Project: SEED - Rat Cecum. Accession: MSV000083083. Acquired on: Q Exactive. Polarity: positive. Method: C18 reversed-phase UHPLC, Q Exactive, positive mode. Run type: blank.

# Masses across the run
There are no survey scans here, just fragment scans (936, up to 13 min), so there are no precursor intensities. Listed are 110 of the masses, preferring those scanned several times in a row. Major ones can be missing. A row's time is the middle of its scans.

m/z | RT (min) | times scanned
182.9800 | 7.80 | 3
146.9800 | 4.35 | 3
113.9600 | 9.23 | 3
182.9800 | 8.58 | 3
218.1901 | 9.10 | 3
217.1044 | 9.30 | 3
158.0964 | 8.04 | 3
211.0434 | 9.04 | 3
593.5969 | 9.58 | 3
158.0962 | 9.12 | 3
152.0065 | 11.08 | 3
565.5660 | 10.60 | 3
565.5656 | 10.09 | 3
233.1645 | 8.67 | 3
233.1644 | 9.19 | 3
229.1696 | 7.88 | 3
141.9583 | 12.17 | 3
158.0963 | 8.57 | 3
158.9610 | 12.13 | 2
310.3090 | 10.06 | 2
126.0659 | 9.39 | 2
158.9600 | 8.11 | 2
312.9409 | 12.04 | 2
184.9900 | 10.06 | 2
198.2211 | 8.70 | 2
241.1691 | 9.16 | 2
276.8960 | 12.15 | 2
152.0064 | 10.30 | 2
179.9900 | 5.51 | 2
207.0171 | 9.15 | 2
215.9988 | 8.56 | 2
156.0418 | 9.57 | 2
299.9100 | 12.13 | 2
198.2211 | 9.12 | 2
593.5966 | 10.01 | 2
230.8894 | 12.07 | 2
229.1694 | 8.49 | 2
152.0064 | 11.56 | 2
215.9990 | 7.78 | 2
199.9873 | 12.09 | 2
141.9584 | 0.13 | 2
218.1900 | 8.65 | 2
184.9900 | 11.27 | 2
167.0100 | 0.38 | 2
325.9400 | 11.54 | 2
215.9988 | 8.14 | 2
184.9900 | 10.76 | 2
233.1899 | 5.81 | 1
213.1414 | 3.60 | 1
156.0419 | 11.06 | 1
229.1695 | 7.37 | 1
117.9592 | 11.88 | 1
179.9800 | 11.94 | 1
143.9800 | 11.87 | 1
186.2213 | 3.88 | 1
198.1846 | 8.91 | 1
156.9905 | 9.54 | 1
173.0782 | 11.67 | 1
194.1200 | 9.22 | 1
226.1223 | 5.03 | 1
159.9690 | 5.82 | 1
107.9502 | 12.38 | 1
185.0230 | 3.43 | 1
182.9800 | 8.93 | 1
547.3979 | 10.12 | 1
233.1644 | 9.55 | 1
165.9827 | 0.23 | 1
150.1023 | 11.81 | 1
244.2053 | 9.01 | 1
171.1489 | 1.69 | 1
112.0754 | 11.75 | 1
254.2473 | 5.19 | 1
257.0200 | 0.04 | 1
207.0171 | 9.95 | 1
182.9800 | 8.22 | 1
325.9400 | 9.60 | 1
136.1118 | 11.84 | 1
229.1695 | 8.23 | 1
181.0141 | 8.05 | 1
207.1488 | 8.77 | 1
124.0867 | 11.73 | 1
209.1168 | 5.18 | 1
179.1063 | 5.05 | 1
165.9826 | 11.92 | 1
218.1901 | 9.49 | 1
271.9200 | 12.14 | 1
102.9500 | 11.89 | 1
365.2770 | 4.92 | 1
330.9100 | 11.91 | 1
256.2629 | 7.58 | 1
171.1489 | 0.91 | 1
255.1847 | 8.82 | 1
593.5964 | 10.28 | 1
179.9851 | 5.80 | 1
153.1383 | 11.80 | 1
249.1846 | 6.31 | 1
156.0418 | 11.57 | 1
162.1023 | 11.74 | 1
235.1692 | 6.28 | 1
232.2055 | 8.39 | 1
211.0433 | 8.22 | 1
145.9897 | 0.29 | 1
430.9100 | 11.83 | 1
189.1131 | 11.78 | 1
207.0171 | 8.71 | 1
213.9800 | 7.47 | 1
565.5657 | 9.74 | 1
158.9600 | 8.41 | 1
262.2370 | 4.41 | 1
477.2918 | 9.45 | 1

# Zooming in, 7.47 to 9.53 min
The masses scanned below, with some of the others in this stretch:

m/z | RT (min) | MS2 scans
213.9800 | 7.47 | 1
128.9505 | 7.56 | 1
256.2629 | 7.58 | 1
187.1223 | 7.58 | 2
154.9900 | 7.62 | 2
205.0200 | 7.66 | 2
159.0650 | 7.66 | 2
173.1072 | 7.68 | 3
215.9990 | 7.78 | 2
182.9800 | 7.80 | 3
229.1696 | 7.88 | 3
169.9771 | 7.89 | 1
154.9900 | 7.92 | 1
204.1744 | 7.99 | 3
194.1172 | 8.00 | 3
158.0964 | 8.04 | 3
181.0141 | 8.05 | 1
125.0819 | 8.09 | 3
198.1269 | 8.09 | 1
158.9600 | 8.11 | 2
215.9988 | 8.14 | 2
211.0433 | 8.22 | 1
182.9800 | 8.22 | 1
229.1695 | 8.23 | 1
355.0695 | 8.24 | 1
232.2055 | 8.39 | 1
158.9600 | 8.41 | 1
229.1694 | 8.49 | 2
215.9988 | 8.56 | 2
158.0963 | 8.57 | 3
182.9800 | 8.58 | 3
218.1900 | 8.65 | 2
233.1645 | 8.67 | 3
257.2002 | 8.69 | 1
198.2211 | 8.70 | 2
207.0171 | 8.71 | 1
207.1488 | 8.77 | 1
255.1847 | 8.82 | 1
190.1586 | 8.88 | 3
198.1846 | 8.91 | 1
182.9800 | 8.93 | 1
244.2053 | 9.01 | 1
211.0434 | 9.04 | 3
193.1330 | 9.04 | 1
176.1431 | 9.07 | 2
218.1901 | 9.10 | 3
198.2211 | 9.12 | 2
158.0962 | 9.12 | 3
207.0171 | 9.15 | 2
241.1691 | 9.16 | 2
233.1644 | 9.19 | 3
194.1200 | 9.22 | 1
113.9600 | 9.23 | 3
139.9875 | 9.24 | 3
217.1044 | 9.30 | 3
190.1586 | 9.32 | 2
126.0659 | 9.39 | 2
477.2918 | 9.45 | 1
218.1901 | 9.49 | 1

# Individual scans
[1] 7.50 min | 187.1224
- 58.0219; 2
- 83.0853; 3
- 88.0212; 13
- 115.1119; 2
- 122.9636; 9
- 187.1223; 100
Unassigned.

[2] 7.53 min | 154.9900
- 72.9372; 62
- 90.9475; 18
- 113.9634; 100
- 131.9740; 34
Reads as inorganic or metal-containing ion. (p = 0.80)

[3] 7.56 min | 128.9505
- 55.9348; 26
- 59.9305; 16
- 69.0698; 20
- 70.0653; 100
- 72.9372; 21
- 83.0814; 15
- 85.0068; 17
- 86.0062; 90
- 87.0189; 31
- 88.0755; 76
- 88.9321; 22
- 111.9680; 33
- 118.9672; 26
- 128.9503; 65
Likely iron adduct ion: FeC2H3NO2+. A better scan would help confirm this. (p = 0.95)

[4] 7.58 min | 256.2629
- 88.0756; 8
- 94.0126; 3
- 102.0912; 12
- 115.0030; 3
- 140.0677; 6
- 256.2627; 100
C16H34NO+; most likely C16H33NO as [M+H]+. No structure assigned. (p = 0.83).
Annotated peaks:
  256.2627 = precursor
  102.0912 = C5H12NO+
  88.0756 = C4H10NO+

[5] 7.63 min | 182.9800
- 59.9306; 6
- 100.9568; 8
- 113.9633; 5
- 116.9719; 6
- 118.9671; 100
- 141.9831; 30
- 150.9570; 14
Reads as inorganic or metal-containing ion. (p = 0.80)

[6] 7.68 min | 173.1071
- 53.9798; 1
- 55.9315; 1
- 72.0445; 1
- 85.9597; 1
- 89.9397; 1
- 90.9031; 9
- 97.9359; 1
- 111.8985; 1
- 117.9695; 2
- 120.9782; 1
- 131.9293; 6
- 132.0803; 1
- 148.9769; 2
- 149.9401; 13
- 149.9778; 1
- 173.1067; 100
Reads as inorganic or metal-containing ion. (p = 0.80)

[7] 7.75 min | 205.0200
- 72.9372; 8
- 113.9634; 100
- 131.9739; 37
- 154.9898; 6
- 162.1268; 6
Reads as inorganic or metal-containing ion. (p = 0.80)

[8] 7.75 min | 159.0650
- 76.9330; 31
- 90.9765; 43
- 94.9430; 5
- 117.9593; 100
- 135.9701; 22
Reads as inorganic or metal-containing ion. (p = 0.80)

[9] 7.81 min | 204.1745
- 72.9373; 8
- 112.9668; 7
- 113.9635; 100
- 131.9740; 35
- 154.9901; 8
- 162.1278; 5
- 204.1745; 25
Ion formula probably C14H22N+. Another ion of the same compound would help confirm this. Some main peaks are unassigned, so the spectrum may be mixed.

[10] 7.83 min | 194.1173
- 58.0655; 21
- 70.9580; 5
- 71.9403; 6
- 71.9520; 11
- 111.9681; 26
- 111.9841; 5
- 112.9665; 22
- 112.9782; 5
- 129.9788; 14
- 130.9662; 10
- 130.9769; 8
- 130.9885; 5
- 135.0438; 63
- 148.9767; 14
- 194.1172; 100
C11H16NO2+; most likely C11H16NO2 as [M]+. No structure assigned.

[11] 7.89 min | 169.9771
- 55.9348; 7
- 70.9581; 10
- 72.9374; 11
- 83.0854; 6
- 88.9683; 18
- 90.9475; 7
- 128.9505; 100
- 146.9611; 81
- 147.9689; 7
Reads as inorganic or metal-containing ion. (p = 0.80)

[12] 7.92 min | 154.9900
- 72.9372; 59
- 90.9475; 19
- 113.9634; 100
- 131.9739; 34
Reads as inorganic or metal-containing ion. (p = 0.80)

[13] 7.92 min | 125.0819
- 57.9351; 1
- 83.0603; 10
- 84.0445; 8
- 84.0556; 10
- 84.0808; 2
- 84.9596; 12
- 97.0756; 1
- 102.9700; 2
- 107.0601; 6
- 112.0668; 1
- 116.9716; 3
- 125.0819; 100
Ion formula probably C5H9N4+.

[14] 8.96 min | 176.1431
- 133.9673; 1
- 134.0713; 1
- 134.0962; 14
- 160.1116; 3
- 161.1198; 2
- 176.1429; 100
Ion formula C12H18N+; adduct and structure open. (p = 1.00).
Annotated peaks:
  176.1429 = precursor
  161.1198 = C11H15N+•
  160.1116 = C11H14N+
  134.0962 = C9H12N+

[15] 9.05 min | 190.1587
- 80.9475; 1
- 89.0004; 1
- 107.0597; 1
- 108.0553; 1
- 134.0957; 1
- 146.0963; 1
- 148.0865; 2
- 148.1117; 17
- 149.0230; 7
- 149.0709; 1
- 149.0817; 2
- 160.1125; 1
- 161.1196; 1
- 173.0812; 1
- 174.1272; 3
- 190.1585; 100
Ion formula C13H20N+; adduct and structure open. (p = 1.00).
Annotated peaks:
  190.1585 = precursor
  174.1272 = C12H16N+
  160.1125 = C11H14N+
  148.1117 = C10H14N+
  146.0963 = C10H12N+
  134.0957 = C9H12N+

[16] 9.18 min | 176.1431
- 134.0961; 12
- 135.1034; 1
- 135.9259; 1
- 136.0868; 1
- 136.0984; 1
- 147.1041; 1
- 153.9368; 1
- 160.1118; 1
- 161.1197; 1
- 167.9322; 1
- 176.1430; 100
Ion formula C12H18N+; adduct and structure open. (p = 1.00).
Annotated peaks:
  176.1430 = precursor
  160.1118 = C11H14N+
  134.0961 = C9H12N+

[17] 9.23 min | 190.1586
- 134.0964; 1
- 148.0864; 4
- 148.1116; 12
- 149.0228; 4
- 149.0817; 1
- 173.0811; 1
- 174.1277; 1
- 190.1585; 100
Ion formula C13H20N+; adduct and structure open. (p = 1.00).
Annotated peaks:
  190.1585 = precursor
  174.1277 = C12H16N+
  148.1116 = C10H14N+
  134.0964 = C9H12N+

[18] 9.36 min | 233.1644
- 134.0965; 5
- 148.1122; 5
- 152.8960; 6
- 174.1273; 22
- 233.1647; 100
Ion formula C14H21N2O+; adduct and structure open. (p = 0.97).
Annotated peaks:
  233.1647 = precursor
  174.1273 = C12H16N+
  148.1122 = C10H14N+
  134.0965 = C9H12N+

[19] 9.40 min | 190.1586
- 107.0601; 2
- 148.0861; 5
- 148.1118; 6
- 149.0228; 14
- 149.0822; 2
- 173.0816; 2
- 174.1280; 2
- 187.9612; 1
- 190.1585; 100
Ion formula C13H20N+; adduct and structure open.

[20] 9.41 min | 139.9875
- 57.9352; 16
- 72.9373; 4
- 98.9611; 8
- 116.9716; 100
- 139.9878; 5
Reads as inorganic or metal-containing ion. A better scan would help confirm this. (p = 0.78)

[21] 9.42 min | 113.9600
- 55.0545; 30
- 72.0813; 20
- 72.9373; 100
Reads as inorganic or metal-containing ion. A better scan would help confirm this. (p = 0.78)

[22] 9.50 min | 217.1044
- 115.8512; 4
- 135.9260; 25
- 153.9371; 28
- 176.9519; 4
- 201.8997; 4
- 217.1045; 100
Reads as inorganic or metal-containing ion. A better scan would help confirm this. (p = 0.78)

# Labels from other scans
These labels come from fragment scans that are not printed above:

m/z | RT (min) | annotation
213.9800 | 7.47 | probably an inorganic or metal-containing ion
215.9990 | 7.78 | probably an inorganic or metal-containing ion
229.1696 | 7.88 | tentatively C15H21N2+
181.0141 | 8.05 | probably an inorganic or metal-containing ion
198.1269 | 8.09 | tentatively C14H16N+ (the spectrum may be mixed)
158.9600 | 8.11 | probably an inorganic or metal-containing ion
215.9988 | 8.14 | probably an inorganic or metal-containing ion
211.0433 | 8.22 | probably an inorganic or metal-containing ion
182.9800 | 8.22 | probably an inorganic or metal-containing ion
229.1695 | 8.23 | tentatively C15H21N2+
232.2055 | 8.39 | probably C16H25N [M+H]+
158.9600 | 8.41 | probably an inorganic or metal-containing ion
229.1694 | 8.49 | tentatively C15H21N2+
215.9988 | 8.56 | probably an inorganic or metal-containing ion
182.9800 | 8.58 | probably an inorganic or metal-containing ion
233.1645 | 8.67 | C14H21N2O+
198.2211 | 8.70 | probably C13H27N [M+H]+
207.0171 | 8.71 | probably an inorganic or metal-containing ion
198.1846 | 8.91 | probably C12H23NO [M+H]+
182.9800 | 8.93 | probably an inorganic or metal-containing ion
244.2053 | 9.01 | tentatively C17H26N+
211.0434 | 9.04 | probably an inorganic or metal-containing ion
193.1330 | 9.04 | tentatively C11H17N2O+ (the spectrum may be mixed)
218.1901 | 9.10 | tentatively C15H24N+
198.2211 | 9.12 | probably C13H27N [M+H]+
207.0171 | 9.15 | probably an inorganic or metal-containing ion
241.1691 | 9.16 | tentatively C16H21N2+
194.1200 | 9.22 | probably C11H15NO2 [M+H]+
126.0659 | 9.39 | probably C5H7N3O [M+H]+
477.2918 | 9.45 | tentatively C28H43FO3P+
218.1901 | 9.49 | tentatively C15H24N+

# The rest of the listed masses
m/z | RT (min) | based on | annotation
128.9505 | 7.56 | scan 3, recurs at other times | probably an iron adduct ion (perhaps background, or a peak's tail)
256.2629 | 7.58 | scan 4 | probably C16H33NO [M+H]+
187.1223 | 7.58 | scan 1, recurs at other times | unknown (perhaps background, or a peak's tail)
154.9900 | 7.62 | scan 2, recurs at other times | probably an inorganic or metal-containing ion (perhaps background, or a peak's tail)
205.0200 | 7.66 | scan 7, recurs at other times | probably an inorganic or metal-containing ion (perhaps background, or a peak's tail)
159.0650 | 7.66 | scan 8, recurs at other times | probably an inorganic or metal-containing ion (perhaps background, or a peak's tail)
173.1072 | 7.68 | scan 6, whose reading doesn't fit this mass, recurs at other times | unknown (perhaps background, or a peak's tail)
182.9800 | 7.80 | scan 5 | probably an inorganic or metal-containing ion
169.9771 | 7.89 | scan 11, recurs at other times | probably an inorganic or metal-containing ion (perhaps background, or a peak's tail)
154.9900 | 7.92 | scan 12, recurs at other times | probably an inorganic or metal-containing ion (perhaps background, or a peak's tail)
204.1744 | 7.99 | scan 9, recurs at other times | tentatively C14H22N+ (the spectrum may be mixed) (perhaps background, or a peak's tail)
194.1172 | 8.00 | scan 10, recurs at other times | probably C11H16NO2 [M]+ (perhaps background, or a peak's tail)
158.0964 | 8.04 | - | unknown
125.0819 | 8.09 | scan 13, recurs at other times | tentatively C5H9N4+ (perhaps background, or a peak's tail)
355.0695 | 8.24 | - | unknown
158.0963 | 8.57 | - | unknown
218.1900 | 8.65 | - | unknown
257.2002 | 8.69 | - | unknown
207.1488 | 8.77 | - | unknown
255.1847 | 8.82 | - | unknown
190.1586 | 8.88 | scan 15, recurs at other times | C13H20N+ (perhaps background, or a peak's tail)
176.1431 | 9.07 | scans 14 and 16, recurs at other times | C12H18N+ (perhaps background, or a peak's tail)
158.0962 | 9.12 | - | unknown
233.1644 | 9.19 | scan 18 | C14H21N2O+
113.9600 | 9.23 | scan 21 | probably an inorganic or metal-containing ion
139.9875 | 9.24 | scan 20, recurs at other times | probably an inorganic or metal-containing ion (perhaps background, or a peak's tail)
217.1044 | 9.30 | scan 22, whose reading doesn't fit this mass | unknown
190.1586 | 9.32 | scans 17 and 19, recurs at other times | C13H20N+ (perhaps background, or a peak's tail)